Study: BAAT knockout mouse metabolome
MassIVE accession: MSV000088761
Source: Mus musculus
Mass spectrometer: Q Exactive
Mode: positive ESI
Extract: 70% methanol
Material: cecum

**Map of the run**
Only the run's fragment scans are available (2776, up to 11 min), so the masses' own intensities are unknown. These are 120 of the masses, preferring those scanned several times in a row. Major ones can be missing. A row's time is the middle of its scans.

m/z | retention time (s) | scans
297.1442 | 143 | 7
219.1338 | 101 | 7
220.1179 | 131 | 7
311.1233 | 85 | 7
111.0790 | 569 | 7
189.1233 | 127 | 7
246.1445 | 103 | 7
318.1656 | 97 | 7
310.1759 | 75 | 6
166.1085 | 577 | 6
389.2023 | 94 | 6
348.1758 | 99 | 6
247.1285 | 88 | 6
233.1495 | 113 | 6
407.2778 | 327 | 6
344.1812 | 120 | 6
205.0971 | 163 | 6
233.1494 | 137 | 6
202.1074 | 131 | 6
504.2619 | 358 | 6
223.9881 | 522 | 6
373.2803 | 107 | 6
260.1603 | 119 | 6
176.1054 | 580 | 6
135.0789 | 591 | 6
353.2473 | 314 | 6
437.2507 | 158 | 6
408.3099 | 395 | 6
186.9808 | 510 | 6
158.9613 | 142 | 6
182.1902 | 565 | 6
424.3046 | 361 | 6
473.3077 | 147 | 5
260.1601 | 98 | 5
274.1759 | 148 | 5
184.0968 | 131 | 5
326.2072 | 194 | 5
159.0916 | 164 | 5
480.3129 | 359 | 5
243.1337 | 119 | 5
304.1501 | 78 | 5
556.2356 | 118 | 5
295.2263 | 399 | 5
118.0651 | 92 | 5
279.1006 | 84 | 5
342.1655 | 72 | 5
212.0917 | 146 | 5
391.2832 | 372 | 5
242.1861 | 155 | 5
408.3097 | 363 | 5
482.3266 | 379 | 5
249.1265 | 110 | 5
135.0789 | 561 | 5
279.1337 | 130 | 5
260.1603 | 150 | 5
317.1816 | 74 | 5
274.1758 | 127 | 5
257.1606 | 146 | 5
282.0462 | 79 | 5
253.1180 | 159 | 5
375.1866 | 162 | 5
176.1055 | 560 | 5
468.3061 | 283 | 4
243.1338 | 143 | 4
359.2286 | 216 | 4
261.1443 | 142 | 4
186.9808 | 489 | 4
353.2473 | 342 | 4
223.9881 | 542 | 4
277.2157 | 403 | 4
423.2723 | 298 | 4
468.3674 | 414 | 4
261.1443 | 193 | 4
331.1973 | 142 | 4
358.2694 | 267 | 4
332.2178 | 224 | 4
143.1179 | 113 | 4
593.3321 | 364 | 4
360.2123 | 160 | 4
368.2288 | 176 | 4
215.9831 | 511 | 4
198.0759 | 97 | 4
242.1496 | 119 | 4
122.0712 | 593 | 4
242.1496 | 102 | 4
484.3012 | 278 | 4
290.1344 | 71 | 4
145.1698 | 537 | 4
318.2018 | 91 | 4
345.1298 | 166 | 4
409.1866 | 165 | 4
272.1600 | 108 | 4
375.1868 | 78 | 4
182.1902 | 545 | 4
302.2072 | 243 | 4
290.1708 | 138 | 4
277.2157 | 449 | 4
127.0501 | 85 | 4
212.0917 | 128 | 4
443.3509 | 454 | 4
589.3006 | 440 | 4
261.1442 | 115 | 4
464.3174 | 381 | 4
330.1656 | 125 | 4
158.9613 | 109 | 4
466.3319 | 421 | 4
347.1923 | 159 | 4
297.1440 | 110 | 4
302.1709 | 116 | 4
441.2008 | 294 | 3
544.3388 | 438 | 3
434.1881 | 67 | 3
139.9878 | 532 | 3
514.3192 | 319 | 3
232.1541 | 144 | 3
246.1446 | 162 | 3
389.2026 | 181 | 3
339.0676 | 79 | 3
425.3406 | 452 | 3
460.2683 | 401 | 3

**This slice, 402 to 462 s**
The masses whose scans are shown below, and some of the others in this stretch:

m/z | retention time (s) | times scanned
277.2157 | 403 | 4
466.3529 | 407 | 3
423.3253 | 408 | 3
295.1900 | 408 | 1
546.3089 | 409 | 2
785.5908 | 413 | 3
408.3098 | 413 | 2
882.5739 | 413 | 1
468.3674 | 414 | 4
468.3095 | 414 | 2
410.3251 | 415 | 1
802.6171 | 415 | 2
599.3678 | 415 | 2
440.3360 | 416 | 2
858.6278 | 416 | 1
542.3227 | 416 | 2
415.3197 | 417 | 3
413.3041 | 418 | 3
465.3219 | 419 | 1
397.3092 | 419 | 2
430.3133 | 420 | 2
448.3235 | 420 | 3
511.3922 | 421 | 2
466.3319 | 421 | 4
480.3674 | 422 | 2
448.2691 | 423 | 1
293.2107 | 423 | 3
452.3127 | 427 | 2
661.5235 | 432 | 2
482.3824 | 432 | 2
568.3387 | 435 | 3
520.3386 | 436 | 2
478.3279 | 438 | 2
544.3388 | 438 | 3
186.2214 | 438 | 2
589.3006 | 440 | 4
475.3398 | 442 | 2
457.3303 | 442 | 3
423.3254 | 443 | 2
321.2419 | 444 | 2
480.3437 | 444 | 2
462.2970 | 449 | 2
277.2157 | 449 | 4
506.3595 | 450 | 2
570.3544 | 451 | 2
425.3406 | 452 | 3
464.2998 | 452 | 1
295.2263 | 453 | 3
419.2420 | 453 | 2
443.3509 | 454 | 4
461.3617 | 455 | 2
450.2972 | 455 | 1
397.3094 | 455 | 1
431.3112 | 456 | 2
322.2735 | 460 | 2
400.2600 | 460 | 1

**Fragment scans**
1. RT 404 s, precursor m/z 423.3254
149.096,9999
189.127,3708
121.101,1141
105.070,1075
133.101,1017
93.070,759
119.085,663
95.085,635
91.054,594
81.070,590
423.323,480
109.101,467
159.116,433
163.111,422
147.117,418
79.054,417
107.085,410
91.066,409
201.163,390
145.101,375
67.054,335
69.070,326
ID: Assigned product ions: 189.127 C13H17O+, 149.096 C10H13O+. Ion formula C29H43O2+; adduct and structure open. Confidence 0.99. Class: Prenol lipids.

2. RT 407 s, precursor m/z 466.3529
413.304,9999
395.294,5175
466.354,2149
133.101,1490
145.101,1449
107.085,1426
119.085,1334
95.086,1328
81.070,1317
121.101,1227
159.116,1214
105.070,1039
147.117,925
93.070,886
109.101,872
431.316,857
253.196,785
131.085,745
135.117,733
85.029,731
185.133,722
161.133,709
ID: Assigned ions: 413.304 C27H41O3+, 395.294 C27H39O2+, 145.101 C11H13+, 133.101 C10H13+. Ion formula C27H48NO5+; adduct and structure open. Confidence 0.99. Class: Steroids and steroid derivatives.

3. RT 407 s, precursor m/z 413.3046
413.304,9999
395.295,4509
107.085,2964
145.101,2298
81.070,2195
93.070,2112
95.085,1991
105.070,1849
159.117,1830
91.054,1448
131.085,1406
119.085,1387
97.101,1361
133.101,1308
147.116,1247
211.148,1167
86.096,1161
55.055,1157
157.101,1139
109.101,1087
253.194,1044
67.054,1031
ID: Peaks explained: 395.295 C27H39O2+, 145.101 C11H13+, 107.085 C8H11+, 81.070 C6H9+. Formula only (level 4): ion C27H41O3+; adduct uncertain.

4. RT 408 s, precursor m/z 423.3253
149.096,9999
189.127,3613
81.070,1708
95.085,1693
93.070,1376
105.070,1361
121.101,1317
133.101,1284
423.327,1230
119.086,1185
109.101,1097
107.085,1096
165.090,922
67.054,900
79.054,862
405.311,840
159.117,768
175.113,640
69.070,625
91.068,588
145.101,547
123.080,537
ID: Fragments: 189.127 C13H17O+, 149.096 C10H13O+, 81.070 C6H9+. Ion formula C29H43O2+; adduct and structure open. Confidence 0.99. Class: Prenol lipids.

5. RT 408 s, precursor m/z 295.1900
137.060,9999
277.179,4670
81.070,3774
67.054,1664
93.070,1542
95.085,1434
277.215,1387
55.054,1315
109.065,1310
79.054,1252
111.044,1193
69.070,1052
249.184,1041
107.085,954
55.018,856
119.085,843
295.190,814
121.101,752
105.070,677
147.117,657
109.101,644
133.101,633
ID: Assigned ions: 277.179 C17H25O3+, 137.060 C8H9O2+, 95.085 C7H11+, 93.070 C7H9+, 81.070 C6H9+, 67.054 C5H7+. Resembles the [M+H-2H2O]+ spectrum of FA 18:2;O3 (m/z 293.2111); the precursor differs by +O -CH2. 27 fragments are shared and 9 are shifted. Ion formula C17H27O4+. The formula is firmer than the structure.

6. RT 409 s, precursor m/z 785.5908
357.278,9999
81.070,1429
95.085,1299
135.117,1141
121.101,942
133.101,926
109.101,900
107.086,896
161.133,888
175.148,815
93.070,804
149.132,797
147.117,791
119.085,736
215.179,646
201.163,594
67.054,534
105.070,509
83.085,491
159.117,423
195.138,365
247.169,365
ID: Fragments: 357.278 C24H37O2+, 135.117 C10H15+, 133.101 C10H13+, 121.101 C9H13+, 95.085 C7H11+, 81.070 C6H9+. Ion formula C48H81O8+; adduct and structure open. Confidence 1.00. Class: Steroids and steroid derivatives.

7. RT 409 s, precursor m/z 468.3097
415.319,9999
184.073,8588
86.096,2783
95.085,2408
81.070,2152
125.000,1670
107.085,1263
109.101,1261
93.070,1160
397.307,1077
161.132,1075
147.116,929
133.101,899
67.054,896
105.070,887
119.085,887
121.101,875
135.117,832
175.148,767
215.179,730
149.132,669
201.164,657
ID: Assigned product ions: 184.073 C5H15NO4P+, 95.085 C7H11+, 86.096 C5H12N+. Lipid: LPC 14:0 (C22H46NO7P, [M+H]+).

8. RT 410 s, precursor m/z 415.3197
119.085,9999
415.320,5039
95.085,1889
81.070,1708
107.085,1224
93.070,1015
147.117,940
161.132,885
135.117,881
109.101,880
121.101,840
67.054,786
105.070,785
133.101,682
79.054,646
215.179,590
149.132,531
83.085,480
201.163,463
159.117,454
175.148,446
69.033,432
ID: Ion formula C27H43O3+; adduct and structure open. Confidence 1.00. Class: Steroids and steroid derivatives.

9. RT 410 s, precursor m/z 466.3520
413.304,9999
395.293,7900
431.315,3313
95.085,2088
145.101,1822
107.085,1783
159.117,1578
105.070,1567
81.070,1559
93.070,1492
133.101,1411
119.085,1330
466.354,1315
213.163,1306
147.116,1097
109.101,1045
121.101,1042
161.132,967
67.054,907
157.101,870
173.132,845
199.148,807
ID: Fragments: 431.315 C27H43O4+, 413.304 C27H41O3+, 395.293 C27H39O2+. Ion formula C27H48NO5+; adduct and structure open. Confidence 1.00. Class: Steroids and steroid derivatives.

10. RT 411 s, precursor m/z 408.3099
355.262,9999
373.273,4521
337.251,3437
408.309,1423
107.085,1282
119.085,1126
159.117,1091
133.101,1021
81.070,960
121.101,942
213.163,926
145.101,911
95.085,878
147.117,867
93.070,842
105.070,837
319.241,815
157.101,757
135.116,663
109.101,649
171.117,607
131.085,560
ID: Peaks explained: 373.273 C24H37O3+, 355.262 C24H35O2+, 337.251 C24H33O+. Ion formula C24H42NO4+; adduct and structure open. Confidence 1.00. Class: Steroids and steroid derivatives.
Ranked candidates for C24H38O4 [M+NH4]+:
- Apocholic acid, CC(CCC(=O)O)C1CCC2=C3CCC4CC(O)CCC4(C)C3CC(O)C21C, p=0.37
- 7alpha-hydroxy-3-oxo-5beta-cholan-24-oate, CC(CCC(=O)O)C1CCC2C3C(O)CC4CC(=O)CCC4(C)C3CCC12C, p=0.07
- not listed, p=0.56

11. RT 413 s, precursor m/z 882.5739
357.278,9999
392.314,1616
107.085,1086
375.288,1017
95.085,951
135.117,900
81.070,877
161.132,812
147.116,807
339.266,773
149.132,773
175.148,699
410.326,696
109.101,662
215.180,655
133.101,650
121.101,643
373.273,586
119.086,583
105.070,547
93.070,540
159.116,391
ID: Low-mass fragments fit 161.132 C12H17+, 135.117 C10H15+, 107.085 C8H11+, 95.085 C7H11+, 81.070 C6H9+.

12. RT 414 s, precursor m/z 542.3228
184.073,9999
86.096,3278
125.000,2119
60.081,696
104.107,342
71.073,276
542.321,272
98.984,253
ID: Assigned ions: 184.073 C5H15NO4P+, 125.000 C2H6O4P+, 86.096 C5H12N+. LPC 20:5, C28H48NO7P, [M+H]+; lysophosphatidylcholine by its class-specific fragments.

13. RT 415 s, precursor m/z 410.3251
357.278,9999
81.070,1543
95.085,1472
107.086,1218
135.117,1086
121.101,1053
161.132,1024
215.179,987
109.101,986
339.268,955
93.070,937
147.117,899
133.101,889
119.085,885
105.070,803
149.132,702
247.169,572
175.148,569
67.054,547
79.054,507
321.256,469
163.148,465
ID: Assigned ions: 357.278 C24H37O2+, 95.085 C7H11+, 81.070 C6H9+. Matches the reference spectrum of ChenoDeoxyCholic acid. Formula C24H40O4, ion [M+NH4]+, structure CC(CCC(=O)O)C1CCC2C3C(O)CC4CC(O)CCC4(C)C3CCC12C. Could also be Deoxycholic acid (CC(CCC(=O)O)C1CCC2C3CCC4CC(O)CCC4(C)C3CC(O)C12C). (Lipids and lipid-like molecules > Steroids and steroid derivatives)

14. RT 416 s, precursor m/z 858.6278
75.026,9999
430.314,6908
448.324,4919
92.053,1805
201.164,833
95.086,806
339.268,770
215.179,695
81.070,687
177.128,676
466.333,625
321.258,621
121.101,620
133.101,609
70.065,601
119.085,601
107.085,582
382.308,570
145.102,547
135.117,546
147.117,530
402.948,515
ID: Fragment formulas: 201.164 C15H21+, 95.086 C7H11+. Best ion formula, uncertain: C47H88NO12+.

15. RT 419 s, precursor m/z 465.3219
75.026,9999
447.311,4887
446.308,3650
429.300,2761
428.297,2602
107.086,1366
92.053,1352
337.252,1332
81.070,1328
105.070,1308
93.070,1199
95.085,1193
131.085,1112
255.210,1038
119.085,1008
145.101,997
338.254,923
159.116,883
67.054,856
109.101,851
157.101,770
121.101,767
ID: Precursor loses H2O to 447.311, 2 H2O to 429.300. C27H46NO3S+; most likely C27H45NO3S as [M+H]+. No structure assigned. Confidence 0.78. Class: Steroids and steroid derivatives. The selected precursor is its M+1 isotope peak.

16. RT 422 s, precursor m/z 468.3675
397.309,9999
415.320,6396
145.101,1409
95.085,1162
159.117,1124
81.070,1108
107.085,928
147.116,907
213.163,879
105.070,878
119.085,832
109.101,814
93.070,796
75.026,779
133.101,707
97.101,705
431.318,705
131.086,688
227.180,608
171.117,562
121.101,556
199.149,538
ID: Fragment formulas: 415.320 C27H43O3+, 397.309 C27H41O2+, 145.101 C11H13+. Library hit: trihydroxycholestanoic acid; C27H46O5; [M+NH4]+; CC(CCCC(C)C1CCC2C3C(O)CC4CC(O)CCC4(C)C3CC(O)C12C)C(=O)O. Class: Lipids and lipid-like molecules / Steroids and steroid derivatives.

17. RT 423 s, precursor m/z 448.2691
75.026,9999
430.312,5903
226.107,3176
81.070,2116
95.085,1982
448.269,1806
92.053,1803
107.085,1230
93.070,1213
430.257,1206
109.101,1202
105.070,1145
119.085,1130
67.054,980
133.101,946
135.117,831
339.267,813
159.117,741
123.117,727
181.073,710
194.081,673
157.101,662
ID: Peaks explained: 226.107 C11H16NO4+, 81.070 C6H9+. Best ion formula, uncertain: C25H38NO6+.

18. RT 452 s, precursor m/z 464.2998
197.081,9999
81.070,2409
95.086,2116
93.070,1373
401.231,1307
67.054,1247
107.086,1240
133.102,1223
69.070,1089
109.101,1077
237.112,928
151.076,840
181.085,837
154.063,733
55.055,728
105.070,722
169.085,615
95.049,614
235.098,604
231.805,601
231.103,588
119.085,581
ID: Best ion formula, uncertain: C26H42NO6+. Confidence 0.90.

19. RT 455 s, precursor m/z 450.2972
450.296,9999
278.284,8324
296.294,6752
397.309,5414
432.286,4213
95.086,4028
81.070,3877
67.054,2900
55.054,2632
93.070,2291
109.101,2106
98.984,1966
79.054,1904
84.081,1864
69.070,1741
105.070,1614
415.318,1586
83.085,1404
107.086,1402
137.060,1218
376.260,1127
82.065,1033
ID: Precursor loses H2O to 432.286. Fragments: 432.286 C22H43NO5P+, 296.294 C19H38NO+, 278.284 C19H36N+, 95.086 C7H11+. Probably LPE O-17:2, C22H44NO6P, as [M+H]+. Confidence 0.76.

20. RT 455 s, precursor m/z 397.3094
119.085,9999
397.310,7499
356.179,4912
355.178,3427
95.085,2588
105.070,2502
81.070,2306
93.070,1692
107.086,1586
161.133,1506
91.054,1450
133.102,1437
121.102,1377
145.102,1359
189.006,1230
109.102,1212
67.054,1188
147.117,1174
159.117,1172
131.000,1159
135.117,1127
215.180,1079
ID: Assigned ions: 119.085 C9H11+, 105.070 C8H9+, 95.085 C7H11+. Best ion formula, uncertain: C27H41O2+. Confidence 0.51.

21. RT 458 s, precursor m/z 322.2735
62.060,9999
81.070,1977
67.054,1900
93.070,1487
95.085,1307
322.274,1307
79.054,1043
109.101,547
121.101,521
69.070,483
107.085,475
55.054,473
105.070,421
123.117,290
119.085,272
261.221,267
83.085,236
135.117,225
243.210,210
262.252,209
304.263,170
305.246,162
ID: Assigned ions: 93.070 C7H9+, 81.070 C6H9+, 67.054 C5H7+, 62.060 C2H8NO+. Tentatively the lipid NAE 18:3 (C20H35NO2, [M+H]+). Confidence 0.97.

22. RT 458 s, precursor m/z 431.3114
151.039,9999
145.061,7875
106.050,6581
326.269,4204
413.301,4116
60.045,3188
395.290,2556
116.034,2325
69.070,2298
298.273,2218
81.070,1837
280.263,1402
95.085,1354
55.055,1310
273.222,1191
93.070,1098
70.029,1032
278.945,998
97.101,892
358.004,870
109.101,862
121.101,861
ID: Precursor loses H2O to 413.301, 2 H2O to 395.290. Fragments: 326.269 C19H36NO3+, 151.039 C8H7O3+, 145.061 C5H9N2O3+, 106.050 C3H8NO3+. C22H43N2O6+; most likely C22H42N2O6 as [M+H]+. No structure assigned. Confidence 0.87. Class: Carboxylic acids and derivatives.
Ranked candidates for C22H42N2O6 [M+H]+:
- N-3-hydroxy-13-methyl-hexadecanoyl glycyl-serine, CC(C)CCCCCCCCCCCC(O)CC(=O)NCC(=O)NC(CO)C(=O)O, p=0.15
- CCCCCCCCCCCCCCC(O)CC(=O)NCC(=O)NC(CO)C(=O)O (in silico), p=0.05
- CCCC(C)CCCCCCCCCC(O)CC(=O)NCC(=O)NC(CO)C(=O)O, p=0.03
- not listed, p=0.77

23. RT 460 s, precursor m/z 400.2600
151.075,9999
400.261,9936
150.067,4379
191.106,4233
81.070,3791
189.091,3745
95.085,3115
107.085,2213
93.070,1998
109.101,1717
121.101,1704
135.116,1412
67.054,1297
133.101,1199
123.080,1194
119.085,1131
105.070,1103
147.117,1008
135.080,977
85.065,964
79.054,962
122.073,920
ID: Formula candidates: C21H39NO4P+ 0.64; C23H34N3O3+ 0.34. If right, neutral C21H38NO4P, [M+H]+. Assuming C21H39NO4P+: fragment formulas: 121.101 C9H13+, 109.101 C8H13+, 107.085 C8H11+, 95.085 C7H11+, 93.070 C7H9+, 81.070 C6H9+.

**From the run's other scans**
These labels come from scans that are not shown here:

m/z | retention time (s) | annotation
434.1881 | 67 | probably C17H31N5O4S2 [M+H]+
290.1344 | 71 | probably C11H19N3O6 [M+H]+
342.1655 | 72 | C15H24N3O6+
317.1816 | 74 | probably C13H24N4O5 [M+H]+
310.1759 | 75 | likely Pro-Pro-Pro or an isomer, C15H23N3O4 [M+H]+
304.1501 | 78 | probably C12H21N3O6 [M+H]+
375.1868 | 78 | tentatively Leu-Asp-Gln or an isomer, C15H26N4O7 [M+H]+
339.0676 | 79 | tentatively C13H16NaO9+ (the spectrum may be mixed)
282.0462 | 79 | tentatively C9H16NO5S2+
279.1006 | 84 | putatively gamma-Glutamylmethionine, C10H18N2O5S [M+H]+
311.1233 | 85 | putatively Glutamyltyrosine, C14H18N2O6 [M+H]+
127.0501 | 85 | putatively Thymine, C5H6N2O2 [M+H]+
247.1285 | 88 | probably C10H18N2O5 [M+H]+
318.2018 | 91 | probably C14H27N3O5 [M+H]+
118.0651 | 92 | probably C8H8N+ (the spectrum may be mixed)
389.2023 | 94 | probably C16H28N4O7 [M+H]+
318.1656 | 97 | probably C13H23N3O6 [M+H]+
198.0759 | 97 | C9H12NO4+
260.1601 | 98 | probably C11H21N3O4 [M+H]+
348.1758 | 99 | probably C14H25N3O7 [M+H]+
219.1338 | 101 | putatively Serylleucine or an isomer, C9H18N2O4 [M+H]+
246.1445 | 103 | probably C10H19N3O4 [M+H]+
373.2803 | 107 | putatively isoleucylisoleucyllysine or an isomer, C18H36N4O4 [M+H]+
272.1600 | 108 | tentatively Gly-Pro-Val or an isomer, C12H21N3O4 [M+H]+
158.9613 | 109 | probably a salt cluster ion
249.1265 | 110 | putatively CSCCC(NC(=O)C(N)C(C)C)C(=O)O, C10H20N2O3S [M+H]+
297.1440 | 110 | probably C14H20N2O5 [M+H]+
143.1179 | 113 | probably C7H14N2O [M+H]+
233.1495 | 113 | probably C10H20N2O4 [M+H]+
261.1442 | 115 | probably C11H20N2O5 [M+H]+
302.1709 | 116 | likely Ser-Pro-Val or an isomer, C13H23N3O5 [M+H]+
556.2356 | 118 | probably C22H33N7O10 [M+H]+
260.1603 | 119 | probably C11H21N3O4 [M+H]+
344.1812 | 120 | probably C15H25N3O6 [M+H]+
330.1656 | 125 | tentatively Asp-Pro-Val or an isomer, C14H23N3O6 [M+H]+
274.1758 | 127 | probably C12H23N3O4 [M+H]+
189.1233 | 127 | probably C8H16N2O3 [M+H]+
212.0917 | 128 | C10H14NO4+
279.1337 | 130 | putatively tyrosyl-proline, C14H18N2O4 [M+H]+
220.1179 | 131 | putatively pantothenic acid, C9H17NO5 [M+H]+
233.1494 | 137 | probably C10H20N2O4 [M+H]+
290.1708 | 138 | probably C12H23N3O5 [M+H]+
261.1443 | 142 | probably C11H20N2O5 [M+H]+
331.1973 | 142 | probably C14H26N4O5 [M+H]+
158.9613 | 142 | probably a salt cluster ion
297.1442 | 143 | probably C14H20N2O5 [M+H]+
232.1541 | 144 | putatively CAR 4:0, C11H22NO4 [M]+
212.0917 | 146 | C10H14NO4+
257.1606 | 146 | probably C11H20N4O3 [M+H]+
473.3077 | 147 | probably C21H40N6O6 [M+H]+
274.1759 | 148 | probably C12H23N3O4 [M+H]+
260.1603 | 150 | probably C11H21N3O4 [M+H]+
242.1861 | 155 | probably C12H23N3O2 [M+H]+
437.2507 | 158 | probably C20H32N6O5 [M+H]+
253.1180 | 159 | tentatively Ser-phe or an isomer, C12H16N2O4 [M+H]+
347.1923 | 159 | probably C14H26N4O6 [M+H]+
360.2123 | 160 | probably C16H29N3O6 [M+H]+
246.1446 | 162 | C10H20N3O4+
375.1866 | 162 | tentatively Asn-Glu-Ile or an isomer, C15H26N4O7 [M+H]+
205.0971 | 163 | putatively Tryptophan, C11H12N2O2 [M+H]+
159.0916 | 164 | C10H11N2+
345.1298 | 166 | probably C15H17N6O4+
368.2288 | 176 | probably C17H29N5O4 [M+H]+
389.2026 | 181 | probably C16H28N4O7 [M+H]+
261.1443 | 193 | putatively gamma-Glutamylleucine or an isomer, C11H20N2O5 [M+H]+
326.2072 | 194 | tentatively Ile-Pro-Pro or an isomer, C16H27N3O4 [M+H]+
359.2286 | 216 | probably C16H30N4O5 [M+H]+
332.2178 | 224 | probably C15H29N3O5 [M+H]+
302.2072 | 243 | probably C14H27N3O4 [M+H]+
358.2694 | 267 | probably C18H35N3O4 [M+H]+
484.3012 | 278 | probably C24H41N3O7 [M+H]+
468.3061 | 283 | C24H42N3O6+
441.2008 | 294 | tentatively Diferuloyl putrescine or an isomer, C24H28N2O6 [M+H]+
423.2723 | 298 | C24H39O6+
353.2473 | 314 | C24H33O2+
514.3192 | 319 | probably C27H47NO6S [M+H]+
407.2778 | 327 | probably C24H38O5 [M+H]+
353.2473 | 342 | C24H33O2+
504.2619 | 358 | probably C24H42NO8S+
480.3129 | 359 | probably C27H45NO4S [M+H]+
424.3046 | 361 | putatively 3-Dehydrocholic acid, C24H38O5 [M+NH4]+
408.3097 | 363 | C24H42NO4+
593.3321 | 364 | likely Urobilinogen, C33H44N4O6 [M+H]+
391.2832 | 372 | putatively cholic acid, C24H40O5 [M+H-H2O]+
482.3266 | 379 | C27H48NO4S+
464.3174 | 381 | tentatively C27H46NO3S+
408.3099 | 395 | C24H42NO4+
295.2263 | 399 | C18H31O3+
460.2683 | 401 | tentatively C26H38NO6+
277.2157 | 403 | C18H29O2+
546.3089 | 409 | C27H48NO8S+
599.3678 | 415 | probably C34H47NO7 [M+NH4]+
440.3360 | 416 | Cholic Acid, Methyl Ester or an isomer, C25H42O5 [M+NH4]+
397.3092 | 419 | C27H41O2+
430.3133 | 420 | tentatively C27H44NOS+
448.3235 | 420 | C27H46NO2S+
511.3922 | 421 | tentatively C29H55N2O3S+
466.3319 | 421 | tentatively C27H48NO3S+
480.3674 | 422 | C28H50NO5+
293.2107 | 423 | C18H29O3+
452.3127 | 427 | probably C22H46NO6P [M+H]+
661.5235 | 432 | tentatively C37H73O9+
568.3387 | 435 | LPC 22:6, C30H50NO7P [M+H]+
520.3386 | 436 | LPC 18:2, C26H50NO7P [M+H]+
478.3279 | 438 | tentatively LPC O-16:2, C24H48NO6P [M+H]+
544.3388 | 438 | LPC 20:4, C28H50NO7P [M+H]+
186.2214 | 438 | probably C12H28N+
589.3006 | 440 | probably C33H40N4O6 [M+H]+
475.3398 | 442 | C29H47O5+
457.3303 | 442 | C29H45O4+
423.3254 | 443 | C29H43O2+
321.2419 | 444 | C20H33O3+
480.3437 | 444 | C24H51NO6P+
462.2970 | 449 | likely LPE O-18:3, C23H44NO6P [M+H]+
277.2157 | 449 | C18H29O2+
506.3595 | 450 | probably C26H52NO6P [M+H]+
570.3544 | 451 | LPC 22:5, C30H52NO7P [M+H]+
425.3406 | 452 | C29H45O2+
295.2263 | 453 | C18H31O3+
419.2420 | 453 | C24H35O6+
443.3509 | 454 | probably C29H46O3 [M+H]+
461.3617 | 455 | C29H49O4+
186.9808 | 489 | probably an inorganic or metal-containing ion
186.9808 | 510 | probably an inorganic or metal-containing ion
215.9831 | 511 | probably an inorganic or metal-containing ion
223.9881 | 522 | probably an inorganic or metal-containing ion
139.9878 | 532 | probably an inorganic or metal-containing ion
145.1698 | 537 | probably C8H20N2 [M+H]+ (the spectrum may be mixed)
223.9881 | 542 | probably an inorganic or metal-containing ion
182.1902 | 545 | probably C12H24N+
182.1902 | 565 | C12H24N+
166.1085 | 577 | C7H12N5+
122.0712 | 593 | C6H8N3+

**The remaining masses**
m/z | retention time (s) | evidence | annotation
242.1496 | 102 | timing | probably [M+H-H2O]+ of the molecule that gives 260.1601 (C11H21N3O4)
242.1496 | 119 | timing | probably [M+H-H2O]+ of the molecule that gives 260.1603 (C11H21N3O4)
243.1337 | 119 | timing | probably [M+H-NH3]+ of the molecule that gives 260.1603 (C11H21N3O4)
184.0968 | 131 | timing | probably [M+H-2H2O]+ of the molecule that gives 220.1179 (putatively pantothenic acid)
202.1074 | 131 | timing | probably [M+H-H2O]+ of the molecule that gives 220.1179 (putatively pantothenic acid)
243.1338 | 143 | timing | probably [M+H-H2O]+ of the molecule that gives 261.1443 (C11H20N2O5)
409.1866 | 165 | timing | probably [2M+H]+ of the molecule that gives 205.0971 (putatively Tryptophan)
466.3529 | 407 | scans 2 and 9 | C27H48NO5+
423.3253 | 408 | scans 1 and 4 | C29H43O2+
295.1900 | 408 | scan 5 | C17H27O4+
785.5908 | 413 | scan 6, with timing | probably [2M+H]+ of the molecule that gives 410.3251 (putatively ChenoDeoxyCholic acid or an isomer)
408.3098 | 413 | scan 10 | C24H42NO4+
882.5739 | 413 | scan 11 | unknown
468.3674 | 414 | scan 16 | putatively trihydroxycholestanoic acid, C27H46O5 [M+NH4]+
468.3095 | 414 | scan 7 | LPC 14:0, C22H46NO7P [M+H]+
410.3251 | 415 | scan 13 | putatively ChenoDeoxyCholic acid or an isomer, C24H40O4 [M+NH4]+
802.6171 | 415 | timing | probably [2M+NH4]+ of the molecule that gives 410.3251 (putatively ChenoDeoxyCholic acid or an isomer)
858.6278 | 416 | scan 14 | tentatively C47H88NO12+
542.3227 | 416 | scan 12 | LPC 20:5, C28H48NO7P [M+H]+
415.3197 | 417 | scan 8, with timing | probably [M+H-2H2O]+ of the molecule that gives 468.3674 (putatively trihydroxycholestanoic acid)
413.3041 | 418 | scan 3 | C27H41O3+
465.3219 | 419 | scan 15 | perhaps an isotope peak of C27H46NO3S+
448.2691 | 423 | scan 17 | tentatively C25H38NO6+
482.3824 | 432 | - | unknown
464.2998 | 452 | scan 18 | tentatively C26H42NO6+
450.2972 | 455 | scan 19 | likely LPE O-17:2, C22H44NO6P [M+H]+
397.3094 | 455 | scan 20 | tentatively C27H41O2+
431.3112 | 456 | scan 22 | probably C22H42N2O6 [M+H]+
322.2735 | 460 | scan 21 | tentatively NAE 18:3, C20H35NO2 [M+H]+
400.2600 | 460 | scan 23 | unknown
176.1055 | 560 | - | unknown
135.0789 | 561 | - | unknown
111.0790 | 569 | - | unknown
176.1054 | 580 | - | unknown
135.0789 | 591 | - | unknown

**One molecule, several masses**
- At 98 s, 2 masses probably come from one molecule, C11H21N3O4: 260.1601 [M+H]+ and 242.1496 [M+H-H2O]+.
- At 119 s, 3 masses probably come from one molecule, C11H21N3O4: 260.1603 [M+H]+, 242.1496 [M+H-H2O]+ and 243.1337 [M+H-NH3]+.
- At 131 s, 3 masses probably come from one molecule, putatively pantothenic acid (C9H17NO5): 220.1179 [M+H]+, 202.1074 [M+H-H2O]+ and 184.0968 [M+H-2H2O]+.
- At 142 s, 2 masses probably come from one molecule, C11H20N2O5: 261.1443 [M+H]+ and 243.1338 [M+H-H2O]+.
- At 163 s, 2 masses probably come from one molecule, putatively Tryptophan (C11H12N2O2): 205.0971 [M+H]+ and 409.1866 [2M+H]+.
- At 414 s, 2 masses probably come from one molecule, putatively trihydroxycholestanoic acid (C27H46O5): 468.3674 [M+NH4]+ and 415.3197 [M+H-2H2O]+.
- At 415 s, 3 masses probably come from one molecule, putatively ChenoDeoxyCholic acid or an isomer (C24H40O4): 410.3251 [M+NH4]+, 785.5908 [2M+H]+ and 802.6171 [2M+NH4]+.